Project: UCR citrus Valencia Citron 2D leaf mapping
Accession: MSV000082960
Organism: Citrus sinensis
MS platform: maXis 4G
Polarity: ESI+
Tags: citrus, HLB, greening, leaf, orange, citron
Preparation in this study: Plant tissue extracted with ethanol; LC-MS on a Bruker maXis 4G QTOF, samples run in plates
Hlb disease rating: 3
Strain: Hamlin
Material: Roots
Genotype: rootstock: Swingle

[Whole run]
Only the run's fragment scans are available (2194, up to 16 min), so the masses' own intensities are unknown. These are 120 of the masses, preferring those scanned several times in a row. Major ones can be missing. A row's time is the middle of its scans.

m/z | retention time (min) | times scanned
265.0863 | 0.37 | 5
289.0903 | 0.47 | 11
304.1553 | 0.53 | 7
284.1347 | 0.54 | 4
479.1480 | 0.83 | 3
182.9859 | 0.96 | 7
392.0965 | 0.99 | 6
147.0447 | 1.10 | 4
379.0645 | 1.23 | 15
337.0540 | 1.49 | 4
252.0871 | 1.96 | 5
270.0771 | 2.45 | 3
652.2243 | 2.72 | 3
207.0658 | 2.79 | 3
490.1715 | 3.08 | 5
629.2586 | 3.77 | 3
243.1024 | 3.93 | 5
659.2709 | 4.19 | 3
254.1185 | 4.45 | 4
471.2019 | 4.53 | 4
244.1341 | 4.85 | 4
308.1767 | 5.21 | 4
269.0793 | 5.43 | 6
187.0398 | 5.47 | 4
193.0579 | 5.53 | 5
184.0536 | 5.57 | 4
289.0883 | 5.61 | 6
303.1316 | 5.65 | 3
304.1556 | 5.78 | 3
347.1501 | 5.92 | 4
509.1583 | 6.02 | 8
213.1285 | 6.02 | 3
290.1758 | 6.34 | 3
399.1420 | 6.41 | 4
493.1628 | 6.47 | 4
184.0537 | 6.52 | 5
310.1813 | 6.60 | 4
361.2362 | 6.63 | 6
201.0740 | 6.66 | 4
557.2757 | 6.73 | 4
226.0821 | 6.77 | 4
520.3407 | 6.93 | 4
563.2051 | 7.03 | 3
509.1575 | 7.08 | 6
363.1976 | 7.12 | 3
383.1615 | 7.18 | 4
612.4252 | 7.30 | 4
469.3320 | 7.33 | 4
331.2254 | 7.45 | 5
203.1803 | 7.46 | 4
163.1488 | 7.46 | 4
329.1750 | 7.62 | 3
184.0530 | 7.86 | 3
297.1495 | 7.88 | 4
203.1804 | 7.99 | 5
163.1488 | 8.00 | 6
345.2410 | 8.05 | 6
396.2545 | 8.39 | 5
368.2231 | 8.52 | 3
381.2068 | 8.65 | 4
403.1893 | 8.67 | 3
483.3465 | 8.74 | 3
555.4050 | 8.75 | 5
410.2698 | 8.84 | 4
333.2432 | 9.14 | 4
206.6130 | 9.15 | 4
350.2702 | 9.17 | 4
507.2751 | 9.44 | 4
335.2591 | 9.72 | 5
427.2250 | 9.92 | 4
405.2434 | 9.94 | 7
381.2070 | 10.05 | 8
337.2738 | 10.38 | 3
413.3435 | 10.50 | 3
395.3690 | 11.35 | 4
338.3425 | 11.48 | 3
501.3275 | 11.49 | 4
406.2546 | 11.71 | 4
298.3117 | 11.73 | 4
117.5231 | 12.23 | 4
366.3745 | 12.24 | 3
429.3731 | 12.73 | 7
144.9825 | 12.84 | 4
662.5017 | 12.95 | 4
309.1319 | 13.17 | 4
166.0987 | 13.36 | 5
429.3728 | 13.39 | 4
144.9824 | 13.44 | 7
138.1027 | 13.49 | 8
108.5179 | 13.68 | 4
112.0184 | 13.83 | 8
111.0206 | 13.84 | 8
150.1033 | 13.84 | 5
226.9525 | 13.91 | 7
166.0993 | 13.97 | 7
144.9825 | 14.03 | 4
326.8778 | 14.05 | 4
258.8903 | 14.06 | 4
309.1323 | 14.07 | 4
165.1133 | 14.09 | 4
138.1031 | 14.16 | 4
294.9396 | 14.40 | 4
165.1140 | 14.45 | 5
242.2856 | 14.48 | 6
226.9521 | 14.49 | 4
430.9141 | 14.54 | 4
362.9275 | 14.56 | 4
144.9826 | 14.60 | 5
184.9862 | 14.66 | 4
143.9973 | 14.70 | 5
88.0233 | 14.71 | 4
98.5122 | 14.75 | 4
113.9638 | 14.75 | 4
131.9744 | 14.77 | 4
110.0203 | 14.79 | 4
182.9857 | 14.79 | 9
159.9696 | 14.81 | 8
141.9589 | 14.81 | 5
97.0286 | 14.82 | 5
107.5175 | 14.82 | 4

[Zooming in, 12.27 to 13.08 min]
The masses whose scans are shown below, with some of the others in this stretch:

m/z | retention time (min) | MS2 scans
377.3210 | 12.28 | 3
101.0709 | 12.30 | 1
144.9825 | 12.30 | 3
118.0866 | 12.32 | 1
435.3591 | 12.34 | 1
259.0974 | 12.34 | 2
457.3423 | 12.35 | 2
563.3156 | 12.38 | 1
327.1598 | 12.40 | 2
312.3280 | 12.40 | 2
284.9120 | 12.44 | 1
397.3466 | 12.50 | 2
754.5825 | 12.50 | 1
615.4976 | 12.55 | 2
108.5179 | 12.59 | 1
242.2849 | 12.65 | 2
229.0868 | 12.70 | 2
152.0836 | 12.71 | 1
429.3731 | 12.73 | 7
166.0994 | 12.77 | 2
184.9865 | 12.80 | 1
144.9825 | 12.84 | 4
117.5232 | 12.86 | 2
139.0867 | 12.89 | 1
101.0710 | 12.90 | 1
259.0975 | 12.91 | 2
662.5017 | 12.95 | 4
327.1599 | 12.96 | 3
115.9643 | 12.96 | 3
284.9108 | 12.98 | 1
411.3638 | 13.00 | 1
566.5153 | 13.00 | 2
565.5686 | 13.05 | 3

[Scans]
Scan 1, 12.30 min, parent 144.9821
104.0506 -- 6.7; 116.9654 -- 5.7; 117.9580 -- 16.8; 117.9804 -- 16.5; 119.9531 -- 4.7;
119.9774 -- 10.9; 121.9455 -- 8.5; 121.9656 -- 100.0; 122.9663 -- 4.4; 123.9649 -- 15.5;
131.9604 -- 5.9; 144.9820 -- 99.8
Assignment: Likely inorganic or metal-containing ion.

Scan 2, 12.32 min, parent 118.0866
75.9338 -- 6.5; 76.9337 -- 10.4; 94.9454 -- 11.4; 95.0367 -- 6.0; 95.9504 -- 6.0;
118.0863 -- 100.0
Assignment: Ion formula probably C5H12NO2+.

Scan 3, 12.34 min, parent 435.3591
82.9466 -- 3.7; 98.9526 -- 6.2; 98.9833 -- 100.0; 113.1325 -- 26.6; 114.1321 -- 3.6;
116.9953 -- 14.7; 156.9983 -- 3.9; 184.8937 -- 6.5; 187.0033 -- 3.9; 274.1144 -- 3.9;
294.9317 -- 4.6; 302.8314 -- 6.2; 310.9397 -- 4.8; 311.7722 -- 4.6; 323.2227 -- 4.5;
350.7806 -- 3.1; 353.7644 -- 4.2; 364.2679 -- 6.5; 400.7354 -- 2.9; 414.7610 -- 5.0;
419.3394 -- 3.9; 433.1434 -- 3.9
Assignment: C24H52O4P+; most likely C24H51O4P as [M+H]+. No structure assigned.
Peak formulas, by exact mass:
98.9833 = H4O4P+
113.1325 = C8H17+
Candidates for C24H51O4P [M+H]+, with the chance of each:
26% Tris(2-ethylhexyl)phosphate, CCCCC(CC)COP(=O)(OCC(CC)CCCC)OCC(CC)CCCC
74% not listed

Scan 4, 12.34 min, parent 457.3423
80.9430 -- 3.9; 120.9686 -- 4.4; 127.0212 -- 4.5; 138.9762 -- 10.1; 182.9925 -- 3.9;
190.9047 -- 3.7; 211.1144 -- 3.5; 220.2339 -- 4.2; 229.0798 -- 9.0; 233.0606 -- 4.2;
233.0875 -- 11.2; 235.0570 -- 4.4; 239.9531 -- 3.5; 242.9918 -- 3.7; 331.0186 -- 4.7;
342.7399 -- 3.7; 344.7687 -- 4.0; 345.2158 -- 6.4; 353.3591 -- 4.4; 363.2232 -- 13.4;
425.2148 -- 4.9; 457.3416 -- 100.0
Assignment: Elutes with scan 3, and the two masses fit one molecule, C24H51O4P, as [M+H]+ there and [M+Na]+ here. That would make the ion C24H51NaO4P+.

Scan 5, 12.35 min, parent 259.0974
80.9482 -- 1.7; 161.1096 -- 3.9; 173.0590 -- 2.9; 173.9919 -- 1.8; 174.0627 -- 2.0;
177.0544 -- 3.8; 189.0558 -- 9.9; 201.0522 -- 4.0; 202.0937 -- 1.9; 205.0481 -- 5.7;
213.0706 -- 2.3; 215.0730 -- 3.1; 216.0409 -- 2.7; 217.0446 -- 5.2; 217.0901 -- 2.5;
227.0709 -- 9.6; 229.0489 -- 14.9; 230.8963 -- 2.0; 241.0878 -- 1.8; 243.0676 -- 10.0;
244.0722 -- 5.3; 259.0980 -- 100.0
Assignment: C15H15O4+; most likely C15H14O4 as [M+H]+. No structure assigned.
Peak formulas, by exact mass:
173.0590 = C11H9O2+ (loss of C4H6O2)
177.0544 = C10H9O3+ (loss of C5H6O)
189.0558 = C11H9O3+ (loss of C4H6O)
227.0709 = C14H11O3+ (loss of CH4O)
229.0489 = C13H9O4+ (loss of C2H6)
241.0878 = C15H13O3+ (loss of H2O)
243.0676 = C14H11O4+ (loss of CH4)
259.0980 = C15H15O4+ precursor
Candidates for C15H14O4 [M+H]+, with the chance of each:
24% Xanthoxyletin, COc1c2c(cc3oc(=O)ccc13)OC(C)(C)C=C2
7% 5-Methoxyseselin, COc1cc2c(c3oc(=O)ccc13)C=CC(C)(C)O2
69% not listed

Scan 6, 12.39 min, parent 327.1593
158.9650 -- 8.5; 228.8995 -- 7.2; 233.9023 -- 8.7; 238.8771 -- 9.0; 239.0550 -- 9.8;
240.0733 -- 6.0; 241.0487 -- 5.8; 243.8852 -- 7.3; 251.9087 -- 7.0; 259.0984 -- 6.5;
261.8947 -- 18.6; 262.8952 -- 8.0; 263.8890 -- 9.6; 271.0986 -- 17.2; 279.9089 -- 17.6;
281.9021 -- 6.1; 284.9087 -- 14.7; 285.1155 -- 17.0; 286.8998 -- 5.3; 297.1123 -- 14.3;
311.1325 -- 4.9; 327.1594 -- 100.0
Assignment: Ion formula probably C20H23O4+.

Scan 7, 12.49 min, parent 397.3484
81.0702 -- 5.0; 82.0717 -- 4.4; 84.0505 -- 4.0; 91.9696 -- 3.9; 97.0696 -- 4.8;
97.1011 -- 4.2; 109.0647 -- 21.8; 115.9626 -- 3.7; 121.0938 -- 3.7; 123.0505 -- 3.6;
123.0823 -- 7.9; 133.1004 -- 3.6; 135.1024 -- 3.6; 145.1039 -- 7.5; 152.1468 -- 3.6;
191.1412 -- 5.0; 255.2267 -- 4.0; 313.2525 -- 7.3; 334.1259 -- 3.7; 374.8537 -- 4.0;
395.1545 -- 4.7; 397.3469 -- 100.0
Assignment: Fragments with one fitting formula: 97.1011 C7H13+, 81.0702 C6H9+.

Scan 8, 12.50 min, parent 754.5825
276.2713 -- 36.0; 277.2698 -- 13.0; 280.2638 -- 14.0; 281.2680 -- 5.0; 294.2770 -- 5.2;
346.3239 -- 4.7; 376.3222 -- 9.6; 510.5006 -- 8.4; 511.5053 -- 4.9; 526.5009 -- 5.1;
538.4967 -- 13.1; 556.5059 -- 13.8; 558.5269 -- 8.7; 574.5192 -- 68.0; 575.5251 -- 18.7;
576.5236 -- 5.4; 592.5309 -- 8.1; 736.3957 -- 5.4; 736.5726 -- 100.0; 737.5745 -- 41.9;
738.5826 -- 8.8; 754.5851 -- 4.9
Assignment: C43H80NO9+; most likely C43H79NO9 as [M+H]+. No structure assigned.
Peak formulas, by exact mass:
276.2713 = C19H34N+
280.2638 = C18H34NO+
376.3222 = C24H42NO2+
511.5053 = C33H67O3+
526.5009 = C36H64NO+
558.5269 = C37H68NO2+
574.5192 = C37H68NO3+
592.5309 = C37H70NO4+
736.5726 = C43H78NO8+ (loss of H2O)
754.5851 = C43H80NO9+ precursor

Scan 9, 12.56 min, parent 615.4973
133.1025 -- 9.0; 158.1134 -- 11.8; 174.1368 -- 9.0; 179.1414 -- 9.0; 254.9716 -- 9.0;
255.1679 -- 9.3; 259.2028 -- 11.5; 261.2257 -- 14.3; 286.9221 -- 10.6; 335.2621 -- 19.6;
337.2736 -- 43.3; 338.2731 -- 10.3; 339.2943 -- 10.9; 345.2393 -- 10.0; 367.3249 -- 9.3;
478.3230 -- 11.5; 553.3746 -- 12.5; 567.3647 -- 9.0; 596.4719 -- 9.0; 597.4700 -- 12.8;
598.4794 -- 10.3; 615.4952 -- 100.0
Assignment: Composition C39H67O5+; not identified further. A better scan would help confirm this.

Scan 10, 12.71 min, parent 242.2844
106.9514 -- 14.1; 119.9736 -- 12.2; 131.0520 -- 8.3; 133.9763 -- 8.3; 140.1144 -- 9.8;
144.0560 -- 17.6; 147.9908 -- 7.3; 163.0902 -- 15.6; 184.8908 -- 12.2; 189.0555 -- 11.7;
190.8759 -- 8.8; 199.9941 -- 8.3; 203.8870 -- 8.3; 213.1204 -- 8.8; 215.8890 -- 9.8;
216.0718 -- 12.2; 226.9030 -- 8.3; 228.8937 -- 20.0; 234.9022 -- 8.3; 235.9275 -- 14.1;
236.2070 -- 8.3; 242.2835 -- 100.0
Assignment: Ion formula probably C16H36N+.

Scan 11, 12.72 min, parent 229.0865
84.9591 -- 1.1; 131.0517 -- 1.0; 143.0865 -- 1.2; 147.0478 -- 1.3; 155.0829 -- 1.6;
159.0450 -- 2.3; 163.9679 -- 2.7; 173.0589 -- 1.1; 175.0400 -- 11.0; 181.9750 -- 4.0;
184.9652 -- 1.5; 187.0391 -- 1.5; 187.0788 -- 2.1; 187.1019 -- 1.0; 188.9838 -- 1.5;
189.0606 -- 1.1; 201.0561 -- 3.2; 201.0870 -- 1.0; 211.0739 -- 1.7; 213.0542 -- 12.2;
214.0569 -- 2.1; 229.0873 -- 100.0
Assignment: Composition C14H13O3+; not identified further. A better scan would help confirm this.
Peak formulas, by exact mass:
143.0865 = C11H11+ (loss of C3H2O3)
159.0450 = C10H7O2+ (loss of C4H6O)
173.0589 = C11H9O2+ (loss of C3H4O)
175.0400 = C10H7O3+ (loss of C4H6)
187.0391 = C11H7O3+ (loss of C3H6)
201.0561 = C12H9O3+ (loss of C2H4)
211.0739 = C14H11O2+ (loss of H2O)
213.0542 = C13H9O3+ (loss of CH4)
229.0873 = C14H13O3+ precursor
Candidates for C14H12O3 [M+H]+, with the chance of each:
13% Seselin, CC1(C)C=Cc2c(ccc3ccc(=O)oc23)O1
7% 2,2-dimethylpyrano[2,3-b]chromen-5-one, CC1(C)C=Cc2c(oc3ccccc3c2=O)O1
6% 2,2-dimethylpyrano[3,2-h]chromen-9-one, CC1(C)C=Cc2ccc3ccc(=O)oc3c2O1
3% 2,2-dimethylpyrano[3,2-c]chromen-5-one, CC1(C)C=Cc2c(c3ccccc3oc2=O)O1
71% not listed

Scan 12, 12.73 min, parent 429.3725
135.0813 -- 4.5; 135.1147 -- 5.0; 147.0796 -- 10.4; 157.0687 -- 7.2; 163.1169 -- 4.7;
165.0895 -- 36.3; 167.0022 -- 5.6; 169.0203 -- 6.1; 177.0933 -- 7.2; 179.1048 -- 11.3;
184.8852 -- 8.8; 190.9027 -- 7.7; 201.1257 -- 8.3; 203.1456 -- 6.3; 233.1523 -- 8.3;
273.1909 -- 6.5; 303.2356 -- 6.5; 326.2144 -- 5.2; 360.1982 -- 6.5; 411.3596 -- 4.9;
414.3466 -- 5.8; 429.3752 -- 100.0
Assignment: Ion formula probably C29H49O2+.

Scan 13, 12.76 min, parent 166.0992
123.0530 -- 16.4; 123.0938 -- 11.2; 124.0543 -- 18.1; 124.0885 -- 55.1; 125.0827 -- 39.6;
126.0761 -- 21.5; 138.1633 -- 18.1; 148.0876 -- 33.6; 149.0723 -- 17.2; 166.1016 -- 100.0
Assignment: Neutral losses: NH3 to 149.0723, C2H2O to 124.0885, HNCO to 123.0938.

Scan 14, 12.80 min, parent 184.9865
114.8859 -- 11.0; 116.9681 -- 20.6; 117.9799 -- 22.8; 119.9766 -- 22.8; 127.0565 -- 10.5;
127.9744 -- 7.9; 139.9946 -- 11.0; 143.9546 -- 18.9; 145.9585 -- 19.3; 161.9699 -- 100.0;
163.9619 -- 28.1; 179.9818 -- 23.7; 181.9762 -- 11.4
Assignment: Likely inorganic or metal-containing ion.

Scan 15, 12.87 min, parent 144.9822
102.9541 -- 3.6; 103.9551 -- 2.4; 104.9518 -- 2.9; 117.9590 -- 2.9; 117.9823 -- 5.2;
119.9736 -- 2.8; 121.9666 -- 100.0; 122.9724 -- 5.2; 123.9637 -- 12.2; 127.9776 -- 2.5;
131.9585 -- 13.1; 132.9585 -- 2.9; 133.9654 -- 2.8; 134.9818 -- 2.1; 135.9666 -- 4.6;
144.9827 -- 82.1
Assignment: Likely inorganic or metal-containing ion.

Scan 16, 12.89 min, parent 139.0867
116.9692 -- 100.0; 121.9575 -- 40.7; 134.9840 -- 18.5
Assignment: Ion formula probably C7H11N2O+.

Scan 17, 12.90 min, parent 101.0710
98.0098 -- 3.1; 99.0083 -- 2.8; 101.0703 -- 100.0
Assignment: Ion formula probably C4H9N2O+.

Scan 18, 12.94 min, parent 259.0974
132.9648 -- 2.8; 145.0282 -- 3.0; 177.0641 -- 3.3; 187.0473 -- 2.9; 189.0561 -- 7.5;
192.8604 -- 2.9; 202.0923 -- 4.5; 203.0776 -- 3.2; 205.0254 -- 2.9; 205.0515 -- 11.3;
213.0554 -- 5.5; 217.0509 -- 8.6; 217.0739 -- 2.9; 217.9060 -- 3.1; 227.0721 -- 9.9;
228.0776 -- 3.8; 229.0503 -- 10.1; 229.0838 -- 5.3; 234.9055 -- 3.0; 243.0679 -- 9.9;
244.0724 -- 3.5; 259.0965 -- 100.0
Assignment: Ion formula probably C15H15O4+.

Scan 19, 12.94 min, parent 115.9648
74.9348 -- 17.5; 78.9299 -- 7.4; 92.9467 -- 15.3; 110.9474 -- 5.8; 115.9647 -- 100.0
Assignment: Likely inorganic or metal-containing ion. A better scan would help confirm this.

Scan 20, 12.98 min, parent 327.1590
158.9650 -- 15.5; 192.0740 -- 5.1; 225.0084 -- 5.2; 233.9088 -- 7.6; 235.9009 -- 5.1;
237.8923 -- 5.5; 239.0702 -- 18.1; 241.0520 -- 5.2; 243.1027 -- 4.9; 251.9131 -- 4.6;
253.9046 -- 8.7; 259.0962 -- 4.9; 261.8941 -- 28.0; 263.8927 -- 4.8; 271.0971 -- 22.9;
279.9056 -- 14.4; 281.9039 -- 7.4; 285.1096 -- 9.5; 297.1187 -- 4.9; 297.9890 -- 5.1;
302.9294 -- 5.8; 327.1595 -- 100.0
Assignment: Ion formula probably C20H23O4+.

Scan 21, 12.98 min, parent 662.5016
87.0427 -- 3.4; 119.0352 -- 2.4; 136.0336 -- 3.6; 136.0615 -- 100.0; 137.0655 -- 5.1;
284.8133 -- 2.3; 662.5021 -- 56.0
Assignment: Ion formula probably C40H64N5O3+.
Peak formulas, by exact mass:
136.0615 = C5H6N5+
662.5021 = C40H64N5O3+ precursor

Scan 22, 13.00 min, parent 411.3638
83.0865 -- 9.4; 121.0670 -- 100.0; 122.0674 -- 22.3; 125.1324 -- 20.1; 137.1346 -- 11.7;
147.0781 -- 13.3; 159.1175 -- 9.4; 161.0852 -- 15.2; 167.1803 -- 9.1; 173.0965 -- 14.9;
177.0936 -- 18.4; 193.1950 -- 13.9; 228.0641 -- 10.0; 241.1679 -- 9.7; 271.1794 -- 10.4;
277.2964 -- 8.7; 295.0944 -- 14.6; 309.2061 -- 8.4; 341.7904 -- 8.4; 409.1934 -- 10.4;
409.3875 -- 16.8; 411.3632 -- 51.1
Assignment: Ion formula probably C29H47O+. A better scan would help confirm this. Some main peaks are unassigned, so the spectrum may be mixed.

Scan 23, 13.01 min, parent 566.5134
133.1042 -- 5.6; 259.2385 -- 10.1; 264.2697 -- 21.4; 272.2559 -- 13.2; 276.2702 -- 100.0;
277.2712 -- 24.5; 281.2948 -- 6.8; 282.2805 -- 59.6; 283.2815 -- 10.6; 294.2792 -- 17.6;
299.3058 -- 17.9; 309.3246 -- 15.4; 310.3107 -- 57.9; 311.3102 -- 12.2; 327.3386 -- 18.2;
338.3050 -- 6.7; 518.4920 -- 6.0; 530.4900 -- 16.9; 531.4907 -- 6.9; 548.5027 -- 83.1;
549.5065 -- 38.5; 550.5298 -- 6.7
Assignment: C35H68NO4+; most likely C35H67NO4 as [M+H]+. No structure assigned.
Peak formulas, by exact mass:
264.2697 = C18H34N+
276.2702 = C19H34N+
282.2805 = C18H36NO+
294.2792 = C19H36NO+
310.3107 = C20H40NO+
338.3050 = C21H40NO2+
518.4920 = C34H64NO2+ (loss of CH4O2)
530.4900 = C35H64NO2+ (loss of 2 H2O)
548.5027 = C35H66NO3+ (loss of H2O)

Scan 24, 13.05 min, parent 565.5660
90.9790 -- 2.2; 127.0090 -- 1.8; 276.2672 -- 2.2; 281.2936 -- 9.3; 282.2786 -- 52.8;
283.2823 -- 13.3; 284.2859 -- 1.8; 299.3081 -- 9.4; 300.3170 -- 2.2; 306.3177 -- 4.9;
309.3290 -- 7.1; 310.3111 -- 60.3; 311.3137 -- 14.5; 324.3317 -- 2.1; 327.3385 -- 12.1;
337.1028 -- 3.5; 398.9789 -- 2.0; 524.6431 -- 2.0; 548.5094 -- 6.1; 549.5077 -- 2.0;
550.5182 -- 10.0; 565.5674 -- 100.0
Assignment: Likely N-[2-(hexadecanoylamino)ethyl]octadecanamide, CCCCCCCCCCCCCCCCCC(=O)NCCNC(=O)CCCCCCCCCCCCCCC or a close isomer (C36H72N2O2, [M+H]+).
Peak formulas, by exact mass:
281.2936 = C18H37N2+
282.2786 = C18H36NO+
299.3081 = C18H39N2O+
306.3177 = C21H40N+
309.3290 = C20H41N2+
310.3111 = C20H40NO+
327.3385 = C20H43N2O+
565.5674 = C36H73N2O2+ precursor

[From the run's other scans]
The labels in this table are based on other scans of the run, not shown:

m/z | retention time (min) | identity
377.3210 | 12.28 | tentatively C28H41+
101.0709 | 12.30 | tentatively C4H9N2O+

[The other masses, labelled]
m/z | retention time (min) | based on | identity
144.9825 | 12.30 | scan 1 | probably an inorganic or metal-containing ion
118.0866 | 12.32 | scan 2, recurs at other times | tentatively C5H12NO2+ (perhaps background, or a peak's tail)
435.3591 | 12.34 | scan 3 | probably C24H51O4P [M+H]+
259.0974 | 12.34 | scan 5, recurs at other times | probably C15H14O4 [M+H]+ (perhaps background, or a peak's tail)
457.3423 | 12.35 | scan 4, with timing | probably [M+Na]+ of the molecule that gives 435.3591 (C24H51O4P)
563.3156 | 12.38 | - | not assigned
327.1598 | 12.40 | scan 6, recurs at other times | tentatively C20H23O4+ (perhaps background, or a peak's tail)
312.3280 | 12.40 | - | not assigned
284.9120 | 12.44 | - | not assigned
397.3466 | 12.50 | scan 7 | not assigned
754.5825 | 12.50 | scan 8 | probably C43H79NO9 [M+H]+
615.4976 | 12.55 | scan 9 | probably C39H67O5+
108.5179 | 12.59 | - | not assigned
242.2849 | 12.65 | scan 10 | tentatively C16H36N+
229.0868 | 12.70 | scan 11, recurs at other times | probably C14H13O3+ (perhaps background, or a peak's tail)
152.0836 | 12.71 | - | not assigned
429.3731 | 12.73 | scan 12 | tentatively C29H49O2+
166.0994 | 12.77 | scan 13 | not assigned
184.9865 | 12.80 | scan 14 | probably an inorganic or metal-containing ion
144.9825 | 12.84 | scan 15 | probably an inorganic or metal-containing ion
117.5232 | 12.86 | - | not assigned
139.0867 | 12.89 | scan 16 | tentatively C7H11N2O+
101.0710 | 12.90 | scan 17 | tentatively C4H9N2O+
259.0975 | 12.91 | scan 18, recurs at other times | tentatively C15H15O4+ (perhaps background, or a peak's tail)
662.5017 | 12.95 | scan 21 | tentatively C40H64N5O3+
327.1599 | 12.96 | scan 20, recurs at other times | tentatively C20H23O4+ (perhaps background, or a peak's tail)
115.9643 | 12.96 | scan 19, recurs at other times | probably an inorganic or metal-containing ion (perhaps background, or a peak's tail)
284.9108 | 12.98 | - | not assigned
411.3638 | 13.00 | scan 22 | tentatively C29H47O+ (the spectrum may be mixed)
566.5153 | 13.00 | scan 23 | probably C35H67NO4 [M+H]+
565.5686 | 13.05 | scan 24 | likely N-[2-(hexadecanoylamino)ethyl]octadecanamide or an isomer, C36H72N2O2 [M+H]+, usually a lab contaminant

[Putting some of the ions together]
- At 12.34 min, 2 masses probably come from one molecule, C24H51O4P: 435.3591 [M+H]+ and 457.3423 [M+Na]+.